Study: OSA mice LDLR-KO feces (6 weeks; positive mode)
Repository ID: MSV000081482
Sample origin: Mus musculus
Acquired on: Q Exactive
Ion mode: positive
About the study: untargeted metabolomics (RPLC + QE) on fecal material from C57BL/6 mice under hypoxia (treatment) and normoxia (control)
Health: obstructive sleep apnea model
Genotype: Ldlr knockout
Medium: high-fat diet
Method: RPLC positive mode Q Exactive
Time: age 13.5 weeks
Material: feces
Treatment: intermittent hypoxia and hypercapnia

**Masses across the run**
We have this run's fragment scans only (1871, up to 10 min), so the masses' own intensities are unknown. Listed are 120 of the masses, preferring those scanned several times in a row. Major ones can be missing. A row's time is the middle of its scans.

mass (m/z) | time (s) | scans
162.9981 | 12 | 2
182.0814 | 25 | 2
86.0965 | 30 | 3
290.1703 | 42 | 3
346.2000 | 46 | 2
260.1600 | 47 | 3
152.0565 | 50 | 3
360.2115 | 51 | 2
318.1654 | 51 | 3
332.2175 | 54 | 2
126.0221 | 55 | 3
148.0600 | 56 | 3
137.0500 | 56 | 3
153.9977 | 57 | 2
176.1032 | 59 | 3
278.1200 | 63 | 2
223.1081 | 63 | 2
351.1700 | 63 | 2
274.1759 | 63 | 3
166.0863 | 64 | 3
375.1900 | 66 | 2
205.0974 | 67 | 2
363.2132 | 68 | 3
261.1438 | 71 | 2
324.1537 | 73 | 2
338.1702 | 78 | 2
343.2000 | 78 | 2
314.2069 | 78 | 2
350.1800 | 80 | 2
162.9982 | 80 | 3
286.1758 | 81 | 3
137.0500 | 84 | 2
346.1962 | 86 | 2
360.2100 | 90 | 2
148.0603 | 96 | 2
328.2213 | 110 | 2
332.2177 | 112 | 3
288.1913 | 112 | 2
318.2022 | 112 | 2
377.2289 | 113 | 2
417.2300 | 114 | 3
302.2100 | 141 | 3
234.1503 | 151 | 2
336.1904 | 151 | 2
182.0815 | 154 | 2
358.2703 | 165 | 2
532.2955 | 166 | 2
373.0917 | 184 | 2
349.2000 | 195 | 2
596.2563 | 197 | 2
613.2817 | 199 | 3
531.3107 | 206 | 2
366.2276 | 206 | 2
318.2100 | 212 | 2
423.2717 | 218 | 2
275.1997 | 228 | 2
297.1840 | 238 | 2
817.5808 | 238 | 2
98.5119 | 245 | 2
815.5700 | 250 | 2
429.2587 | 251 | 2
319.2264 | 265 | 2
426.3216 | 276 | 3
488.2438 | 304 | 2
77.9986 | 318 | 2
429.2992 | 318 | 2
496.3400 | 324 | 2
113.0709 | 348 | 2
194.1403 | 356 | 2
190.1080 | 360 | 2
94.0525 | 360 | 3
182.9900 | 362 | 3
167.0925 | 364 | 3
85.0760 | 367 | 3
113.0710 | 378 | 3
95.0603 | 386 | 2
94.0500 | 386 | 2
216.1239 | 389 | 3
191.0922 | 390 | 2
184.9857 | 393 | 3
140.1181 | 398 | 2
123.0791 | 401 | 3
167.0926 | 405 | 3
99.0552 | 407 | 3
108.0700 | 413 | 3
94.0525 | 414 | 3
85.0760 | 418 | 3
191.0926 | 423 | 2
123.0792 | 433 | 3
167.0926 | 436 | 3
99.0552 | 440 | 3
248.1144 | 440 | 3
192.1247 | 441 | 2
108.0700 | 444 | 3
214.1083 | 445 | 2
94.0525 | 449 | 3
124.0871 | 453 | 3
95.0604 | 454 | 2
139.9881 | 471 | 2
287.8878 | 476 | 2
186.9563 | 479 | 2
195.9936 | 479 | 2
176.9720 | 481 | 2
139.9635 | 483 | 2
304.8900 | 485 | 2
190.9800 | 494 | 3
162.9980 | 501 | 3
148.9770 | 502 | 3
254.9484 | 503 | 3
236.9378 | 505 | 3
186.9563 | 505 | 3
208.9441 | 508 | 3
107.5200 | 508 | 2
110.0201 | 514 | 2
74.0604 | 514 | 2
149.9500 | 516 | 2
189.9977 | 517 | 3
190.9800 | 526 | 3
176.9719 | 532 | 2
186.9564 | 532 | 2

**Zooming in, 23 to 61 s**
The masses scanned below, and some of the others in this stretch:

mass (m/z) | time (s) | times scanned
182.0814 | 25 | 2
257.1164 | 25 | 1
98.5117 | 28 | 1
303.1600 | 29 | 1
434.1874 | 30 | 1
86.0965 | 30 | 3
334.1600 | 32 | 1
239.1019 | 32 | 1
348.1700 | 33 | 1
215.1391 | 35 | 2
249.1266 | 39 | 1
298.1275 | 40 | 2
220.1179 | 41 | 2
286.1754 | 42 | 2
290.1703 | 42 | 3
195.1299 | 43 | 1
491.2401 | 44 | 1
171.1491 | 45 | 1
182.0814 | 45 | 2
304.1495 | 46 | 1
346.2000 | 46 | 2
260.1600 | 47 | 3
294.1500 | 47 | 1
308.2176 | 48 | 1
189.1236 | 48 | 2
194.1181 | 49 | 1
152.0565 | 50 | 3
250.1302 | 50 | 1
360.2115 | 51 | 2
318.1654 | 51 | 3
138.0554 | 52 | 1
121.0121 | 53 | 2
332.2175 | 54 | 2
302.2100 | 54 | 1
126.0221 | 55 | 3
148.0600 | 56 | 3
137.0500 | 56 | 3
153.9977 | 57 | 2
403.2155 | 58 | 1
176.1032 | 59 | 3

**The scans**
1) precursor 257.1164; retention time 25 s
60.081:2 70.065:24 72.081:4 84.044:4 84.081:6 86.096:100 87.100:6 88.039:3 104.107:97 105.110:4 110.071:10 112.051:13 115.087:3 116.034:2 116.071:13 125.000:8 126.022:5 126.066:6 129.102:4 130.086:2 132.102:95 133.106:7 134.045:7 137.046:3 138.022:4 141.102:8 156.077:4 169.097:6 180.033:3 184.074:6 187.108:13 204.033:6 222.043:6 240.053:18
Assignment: By mass alone: 104.107 C5H14NO+, 86.096 C5H12N+, 84.081 C5H10N+, 70.065 C4H8N+. Possible markers: 104.107 (choline), 70.065 (proline immonium).

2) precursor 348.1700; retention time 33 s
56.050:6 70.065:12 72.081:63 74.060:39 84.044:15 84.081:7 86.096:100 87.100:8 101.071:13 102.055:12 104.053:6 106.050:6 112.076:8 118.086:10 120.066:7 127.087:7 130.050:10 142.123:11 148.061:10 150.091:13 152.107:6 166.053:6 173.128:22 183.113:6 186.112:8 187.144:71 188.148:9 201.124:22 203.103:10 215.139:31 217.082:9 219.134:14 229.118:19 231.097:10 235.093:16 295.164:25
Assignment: Ranked ion formulas (unconfirmed): C13H26N5O4S+ 0.22. By mass alone: 130.050 C5H8NO3+, 120.066 C4H10NO3+, 118.086 C5H12NO2+, 106.050 C3H8NO3+, 102.055 C4H8NO2+, 101.071 C4H9N2O+, 86.096 C5H12N+, 84.081 C5H10N+, 84.044 C4H6NO+, 74.060 C3H8NO+, 72.081 C4H10N+, 70.065 C4H8N+, 56.050 C3H6N+. Possible markers: 86.096 (leucine or isoleucine immonium).

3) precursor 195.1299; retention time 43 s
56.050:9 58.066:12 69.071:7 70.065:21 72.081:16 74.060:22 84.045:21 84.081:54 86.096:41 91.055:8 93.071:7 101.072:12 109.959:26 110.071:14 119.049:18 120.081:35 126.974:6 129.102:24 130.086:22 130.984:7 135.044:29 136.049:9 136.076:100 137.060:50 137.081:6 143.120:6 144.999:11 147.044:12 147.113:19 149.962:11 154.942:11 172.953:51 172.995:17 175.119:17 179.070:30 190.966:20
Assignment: Unassigned.

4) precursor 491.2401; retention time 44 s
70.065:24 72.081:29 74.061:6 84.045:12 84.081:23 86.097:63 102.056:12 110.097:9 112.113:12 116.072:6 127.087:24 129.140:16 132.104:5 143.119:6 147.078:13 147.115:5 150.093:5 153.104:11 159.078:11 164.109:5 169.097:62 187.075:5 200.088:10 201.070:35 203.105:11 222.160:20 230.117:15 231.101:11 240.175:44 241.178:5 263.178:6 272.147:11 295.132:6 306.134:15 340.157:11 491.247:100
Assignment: By mass alone: 143.119 C7H15N2O+, 116.072 C5H10NO2+, 110.097 C7H12N+, 102.056 C4H8NO2+, 86.097 C5H12N+, 84.081 C5H10N+, 84.045 C4H6NO+, 74.061 C3H8NO+, 72.081 C4H10N+, 70.065 C4H8N+. Possible markers: 86.097 (leucine or isoleucine immonium), 84.081 (lysine or pipecolate immonium), 84.045 (glutamate or glutamine fragment).

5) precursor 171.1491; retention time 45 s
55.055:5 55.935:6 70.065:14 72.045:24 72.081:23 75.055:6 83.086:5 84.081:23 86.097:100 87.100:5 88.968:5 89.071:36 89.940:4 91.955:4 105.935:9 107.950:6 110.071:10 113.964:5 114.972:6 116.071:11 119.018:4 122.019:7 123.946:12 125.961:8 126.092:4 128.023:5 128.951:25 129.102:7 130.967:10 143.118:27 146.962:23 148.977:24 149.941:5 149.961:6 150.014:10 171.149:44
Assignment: C9H19N2O+; most likely C9H18N2O as [M+H]+. No structure assigned. (p = 0.76).
Peak assignments:
- 55.055 C4H7+
- 70.065 C4H8N+
- 72.045 C3H6NO+
- 72.081 C4H10N+
- 75.055 C2H7N2O+
- 83.086 C6H11+
- 84.081 C5H10N+
- 86.097 C5H12N+
- 89.071 C3H9N2O+
- 129.102 C6H13N2O+
- 143.118 C7H15N2O+
- 171.149 C9H19N2O+ (precursor)

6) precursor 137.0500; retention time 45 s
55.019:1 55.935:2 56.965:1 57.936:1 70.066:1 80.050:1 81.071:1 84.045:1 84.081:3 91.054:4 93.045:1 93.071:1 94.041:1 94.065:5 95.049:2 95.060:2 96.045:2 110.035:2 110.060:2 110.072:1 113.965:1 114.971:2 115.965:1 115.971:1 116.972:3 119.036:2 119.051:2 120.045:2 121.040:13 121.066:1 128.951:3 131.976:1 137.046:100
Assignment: By mass alone: 96.045 C5H6NO+, 84.045 C4H6NO+, 70.066 C4H8N+.

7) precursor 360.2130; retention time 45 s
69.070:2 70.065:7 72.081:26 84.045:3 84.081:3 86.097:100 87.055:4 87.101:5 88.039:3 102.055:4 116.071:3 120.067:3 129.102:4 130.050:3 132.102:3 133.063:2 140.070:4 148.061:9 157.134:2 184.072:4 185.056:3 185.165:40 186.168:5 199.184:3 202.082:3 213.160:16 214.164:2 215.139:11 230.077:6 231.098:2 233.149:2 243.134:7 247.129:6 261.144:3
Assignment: Tentatively Leu-Val-Glu, CC(C)CC(N)C(=O)NC(C(=O)NC(CCC(=O)O)C(=O)O)C(C)C or a related isomer (C16H29N3O6, [M+H]+). (p = 0.50).
Possible structures for C16H29N3O6 [M+H]+ (probability):
- Leu-Val-Glu, CC(C)CC(N)C(=O)NC(C(=O)NC(CCC(=O)O)C(=O)O)C(C)C, p=0.08
- Val-Leu-Glu, CC(C)CC(NC(=O)C(N)C(C)C)C(=O)NC(CCC(=O)O)C(=O)O, p=0.06
- something else, p=0.86
Peak assignments:
- 70.065 C4H8N+
- 72.081 C4H10N+
- 86.097 C5H12N+
- 87.055 C3H7N2O+
- 140.070 C7H10NO2+
- 148.061 C5H10NO4+
- 185.165 C10H21N2O+
- 213.160 C11H21N2O2+
- 215.139 C10H19N2O3+
- 230.077 C8H12N3O5+
- 243.134 C11H19N2O4+
- 247.129 C10H19N2O5+

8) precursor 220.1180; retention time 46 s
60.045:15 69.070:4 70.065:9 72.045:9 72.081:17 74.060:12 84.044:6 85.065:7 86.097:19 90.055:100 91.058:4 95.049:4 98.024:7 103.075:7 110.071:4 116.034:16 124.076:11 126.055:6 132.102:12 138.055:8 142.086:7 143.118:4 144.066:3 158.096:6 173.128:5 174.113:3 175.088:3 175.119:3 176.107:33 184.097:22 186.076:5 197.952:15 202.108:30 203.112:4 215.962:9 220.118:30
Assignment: [M+H]+ of C9H17NO5, probably pantothenic acid, CC(C)(CO)C(O)C(=O)NCCC(=O)O. (p = 0.76).
Possible structures for C9H17NO5 [M+H]+ (probability):
- pantothenic acid, CC(C)(CO)C(O)C(=O)NCCC(=O)O, p=0.76
- CC(C)(CO)C(O)C(=O)OCCC(N)=O, p=0.07
- 3-[(2,4-dihydroxy-4-methylpentanoyl)amino]propanoic acid, CC(C)(O)CC(O)C(=O)NCCC(=O)O, p=0.05
- something else, p=0.12
Peak assignments:
- 60.045 C2H6NO+
- 70.065 C4H8N+
- 72.045 C3H6NO+
- 72.081 C4H10N+
- 74.060 C3H8NO+
- 84.044 C4H6NO+
- 85.065 C5H9O+
- 86.097 C5H12N+
- 90.055 C3H8NO2+
- 98.024 C4H4NO2+
- 103.075 C5H11O2+
- 116.034 C4H6NO3+
- 124.076 C7H10NO+
- 126.055 C6H8NO2+
- 132.102 C6H14NO2+
- 138.055 C7H8NO2+
- 142.086 C7H12NO2+
- 184.097 C9H14NO3+
- 186.076 C8H12NO4+
- 202.108 C9H16NO4+
- 220.118 C9H18NO5+ (precursor)

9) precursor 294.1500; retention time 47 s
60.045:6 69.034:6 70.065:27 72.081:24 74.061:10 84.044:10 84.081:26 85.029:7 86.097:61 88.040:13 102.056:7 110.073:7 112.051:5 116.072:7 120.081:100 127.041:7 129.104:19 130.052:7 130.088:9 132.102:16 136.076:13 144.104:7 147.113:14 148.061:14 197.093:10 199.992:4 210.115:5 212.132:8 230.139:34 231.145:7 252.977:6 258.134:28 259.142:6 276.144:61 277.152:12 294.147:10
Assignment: By mass alone: 120.081 C8H10N+, 102.056 C4H8NO2+, 88.040 C3H6NO2+, 86.097 C5H12N+, 85.029 C4H5O2+, 84.081 C5H10N+, 84.044 C4H6NO+, 74.061 C3H8NO+, 72.081 C4H10N+, 70.065 C4H8N+, 69.034 C4H5O+, 60.045 C2H6NO+. Possible markers: 120.081 (phenylalanine immonium), 86.097 (leucine or isoleucine immonium), 84.081 (lysine or pipecolate immonium).

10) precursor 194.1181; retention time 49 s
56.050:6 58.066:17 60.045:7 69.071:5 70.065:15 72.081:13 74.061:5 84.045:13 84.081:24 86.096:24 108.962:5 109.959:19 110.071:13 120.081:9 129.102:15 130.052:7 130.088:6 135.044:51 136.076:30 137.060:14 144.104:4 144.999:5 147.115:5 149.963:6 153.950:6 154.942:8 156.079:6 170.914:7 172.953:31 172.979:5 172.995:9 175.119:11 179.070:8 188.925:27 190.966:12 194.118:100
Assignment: C11H16NO2+; most likely C11H15NO2 as [M+H]+. No structure assigned. This scan alone may not settle the call. (p = 0.75).
Peak assignments:
- 56.050 C3H6N+
- 58.066 C3H8N+
- 60.045 C2H6NO+
- 69.071 C5H9+
- 70.065 C4H8N+
- 72.081 C4H10N+
- 74.061 C3H8NO+
- 84.045 C4H6NO+
- 84.081 C5H10N+
- 86.096 C5H12N+
- 120.081 C8H10N+
- 135.044 C8H7O2+
- 136.076 C8H10NO+
- 137.060 C8H9O2+
- 194.118 C11H16NO2+ (precursor)

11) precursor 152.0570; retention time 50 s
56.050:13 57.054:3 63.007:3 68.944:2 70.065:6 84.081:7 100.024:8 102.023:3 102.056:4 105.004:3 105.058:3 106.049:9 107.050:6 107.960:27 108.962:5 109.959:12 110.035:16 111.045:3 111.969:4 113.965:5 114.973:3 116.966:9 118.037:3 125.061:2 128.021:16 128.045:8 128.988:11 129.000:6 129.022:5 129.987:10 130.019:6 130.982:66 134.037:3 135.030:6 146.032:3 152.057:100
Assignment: Composition C5H6N5O+; not identified further. Much of the strong signal is not assigned to this ion.

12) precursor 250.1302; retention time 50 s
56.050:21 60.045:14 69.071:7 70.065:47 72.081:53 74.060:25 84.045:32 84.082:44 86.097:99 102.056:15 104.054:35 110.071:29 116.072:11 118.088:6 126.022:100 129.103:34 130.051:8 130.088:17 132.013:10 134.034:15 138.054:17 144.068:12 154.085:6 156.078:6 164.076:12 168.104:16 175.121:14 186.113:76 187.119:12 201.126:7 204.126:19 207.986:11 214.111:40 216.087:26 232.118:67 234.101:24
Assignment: C10H20NO6+; most likely C10H19NO6 as [M+H]+. No structure assigned. (p = 0.92).
Possible structures for C10H19NO6 [M+H]+ (probability):
- CC(C)C(NCC(=O)C(O)C(O)CO)C(=O)O, p=0.08
- Conagenin, CC(O)C(C)C(O)C(=O)NC(C)(CO)C(=O)O, p=0.05
- something else, p=0.87
Peak assignments:
- 56.050 C3H6N+
- 60.045 C2H6NO+
- 69.071 C5H9+
- 70.065 C4H8N+
- 72.081 C4H10N+
- 74.060 C3H8NO+
- 84.045 C4H6NO+
- 84.082 C5H10N+
- 86.097 C5H12N+
- 102.056 C4H8NO2+
- 130.051 C5H8NO3+
- 138.054 C7H8NO2+
- 154.085 C8H12NO2+
- 186.113 C9H16NO3+
- 216.087 C9H14NO5+
- 232.118 C10H18NO5+

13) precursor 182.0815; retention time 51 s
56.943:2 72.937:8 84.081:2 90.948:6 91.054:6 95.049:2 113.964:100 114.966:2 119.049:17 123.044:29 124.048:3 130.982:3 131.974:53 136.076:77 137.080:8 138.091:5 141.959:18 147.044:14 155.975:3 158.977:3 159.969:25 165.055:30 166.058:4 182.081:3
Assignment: Composition C9H12NO3+; not identified further. Much of the strong signal is not assigned to this ion.

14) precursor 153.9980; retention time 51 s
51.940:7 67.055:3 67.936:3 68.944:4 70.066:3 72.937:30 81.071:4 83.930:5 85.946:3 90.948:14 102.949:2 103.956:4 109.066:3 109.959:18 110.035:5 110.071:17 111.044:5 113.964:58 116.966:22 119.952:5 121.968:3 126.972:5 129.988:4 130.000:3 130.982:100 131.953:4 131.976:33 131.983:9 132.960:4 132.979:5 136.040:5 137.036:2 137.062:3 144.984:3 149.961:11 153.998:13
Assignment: Reads as inorganic or metal-containing ion. (p = 0.80)

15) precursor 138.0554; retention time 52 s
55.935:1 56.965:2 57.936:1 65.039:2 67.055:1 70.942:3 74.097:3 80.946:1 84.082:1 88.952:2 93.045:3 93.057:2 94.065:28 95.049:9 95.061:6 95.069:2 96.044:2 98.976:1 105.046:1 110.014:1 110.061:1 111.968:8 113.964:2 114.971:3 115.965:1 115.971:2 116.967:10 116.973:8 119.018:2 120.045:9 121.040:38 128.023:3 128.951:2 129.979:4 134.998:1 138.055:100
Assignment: Composition C7H8NO2+; not identified further.

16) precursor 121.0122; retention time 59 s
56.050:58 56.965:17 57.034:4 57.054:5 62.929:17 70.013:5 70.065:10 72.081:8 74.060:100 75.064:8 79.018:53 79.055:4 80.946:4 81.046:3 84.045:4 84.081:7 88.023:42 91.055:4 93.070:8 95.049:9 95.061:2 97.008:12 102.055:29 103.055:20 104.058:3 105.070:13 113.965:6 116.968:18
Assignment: Not annotated.

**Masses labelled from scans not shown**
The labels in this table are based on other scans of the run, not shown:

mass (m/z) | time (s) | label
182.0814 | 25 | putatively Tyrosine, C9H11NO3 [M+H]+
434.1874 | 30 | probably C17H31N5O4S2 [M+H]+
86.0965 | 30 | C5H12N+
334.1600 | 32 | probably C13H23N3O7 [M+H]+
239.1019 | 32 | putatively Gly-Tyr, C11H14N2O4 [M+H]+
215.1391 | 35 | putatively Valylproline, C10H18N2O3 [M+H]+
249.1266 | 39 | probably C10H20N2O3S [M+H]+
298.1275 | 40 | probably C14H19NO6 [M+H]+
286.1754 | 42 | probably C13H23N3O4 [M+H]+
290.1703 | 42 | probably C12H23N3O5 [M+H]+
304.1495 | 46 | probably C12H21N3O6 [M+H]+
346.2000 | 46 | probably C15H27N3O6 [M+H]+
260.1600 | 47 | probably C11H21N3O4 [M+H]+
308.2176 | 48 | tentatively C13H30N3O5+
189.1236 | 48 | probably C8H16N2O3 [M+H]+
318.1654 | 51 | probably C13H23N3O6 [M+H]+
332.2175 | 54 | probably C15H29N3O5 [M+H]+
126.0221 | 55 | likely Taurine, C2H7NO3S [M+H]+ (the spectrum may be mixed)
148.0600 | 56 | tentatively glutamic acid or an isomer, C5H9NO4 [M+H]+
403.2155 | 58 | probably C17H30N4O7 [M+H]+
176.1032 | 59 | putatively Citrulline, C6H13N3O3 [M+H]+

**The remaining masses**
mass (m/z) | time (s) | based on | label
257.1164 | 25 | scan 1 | not assigned
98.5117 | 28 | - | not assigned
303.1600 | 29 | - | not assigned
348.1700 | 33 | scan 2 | not assigned
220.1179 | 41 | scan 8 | likely pantothenic acid, C9H17NO5 [M+H]+
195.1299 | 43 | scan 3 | not assigned
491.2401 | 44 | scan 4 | not assigned
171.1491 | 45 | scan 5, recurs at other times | probably C9H18N2O [M+H]+ (perhaps background, or a peak's tail)
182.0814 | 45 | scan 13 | probably C9H12NO3+ (the spectrum may be mixed)
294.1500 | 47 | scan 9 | not assigned
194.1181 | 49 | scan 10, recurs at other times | probably C11H15NO2 [M+H]+ (perhaps background, or a peak's tail)
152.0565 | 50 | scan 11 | probably C5H6N5O+ (the spectrum may be mixed)
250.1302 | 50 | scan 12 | probably C10H19NO6 [M+H]+
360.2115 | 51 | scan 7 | tentatively Leu-Val-Glu or an isomer, C16H29N3O6 [M+H]+
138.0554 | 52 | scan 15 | probably C7H8NO2+
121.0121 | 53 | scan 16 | not assigned
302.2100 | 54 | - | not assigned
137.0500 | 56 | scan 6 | not assigned
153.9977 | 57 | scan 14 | probably an inorganic or metal-containing ion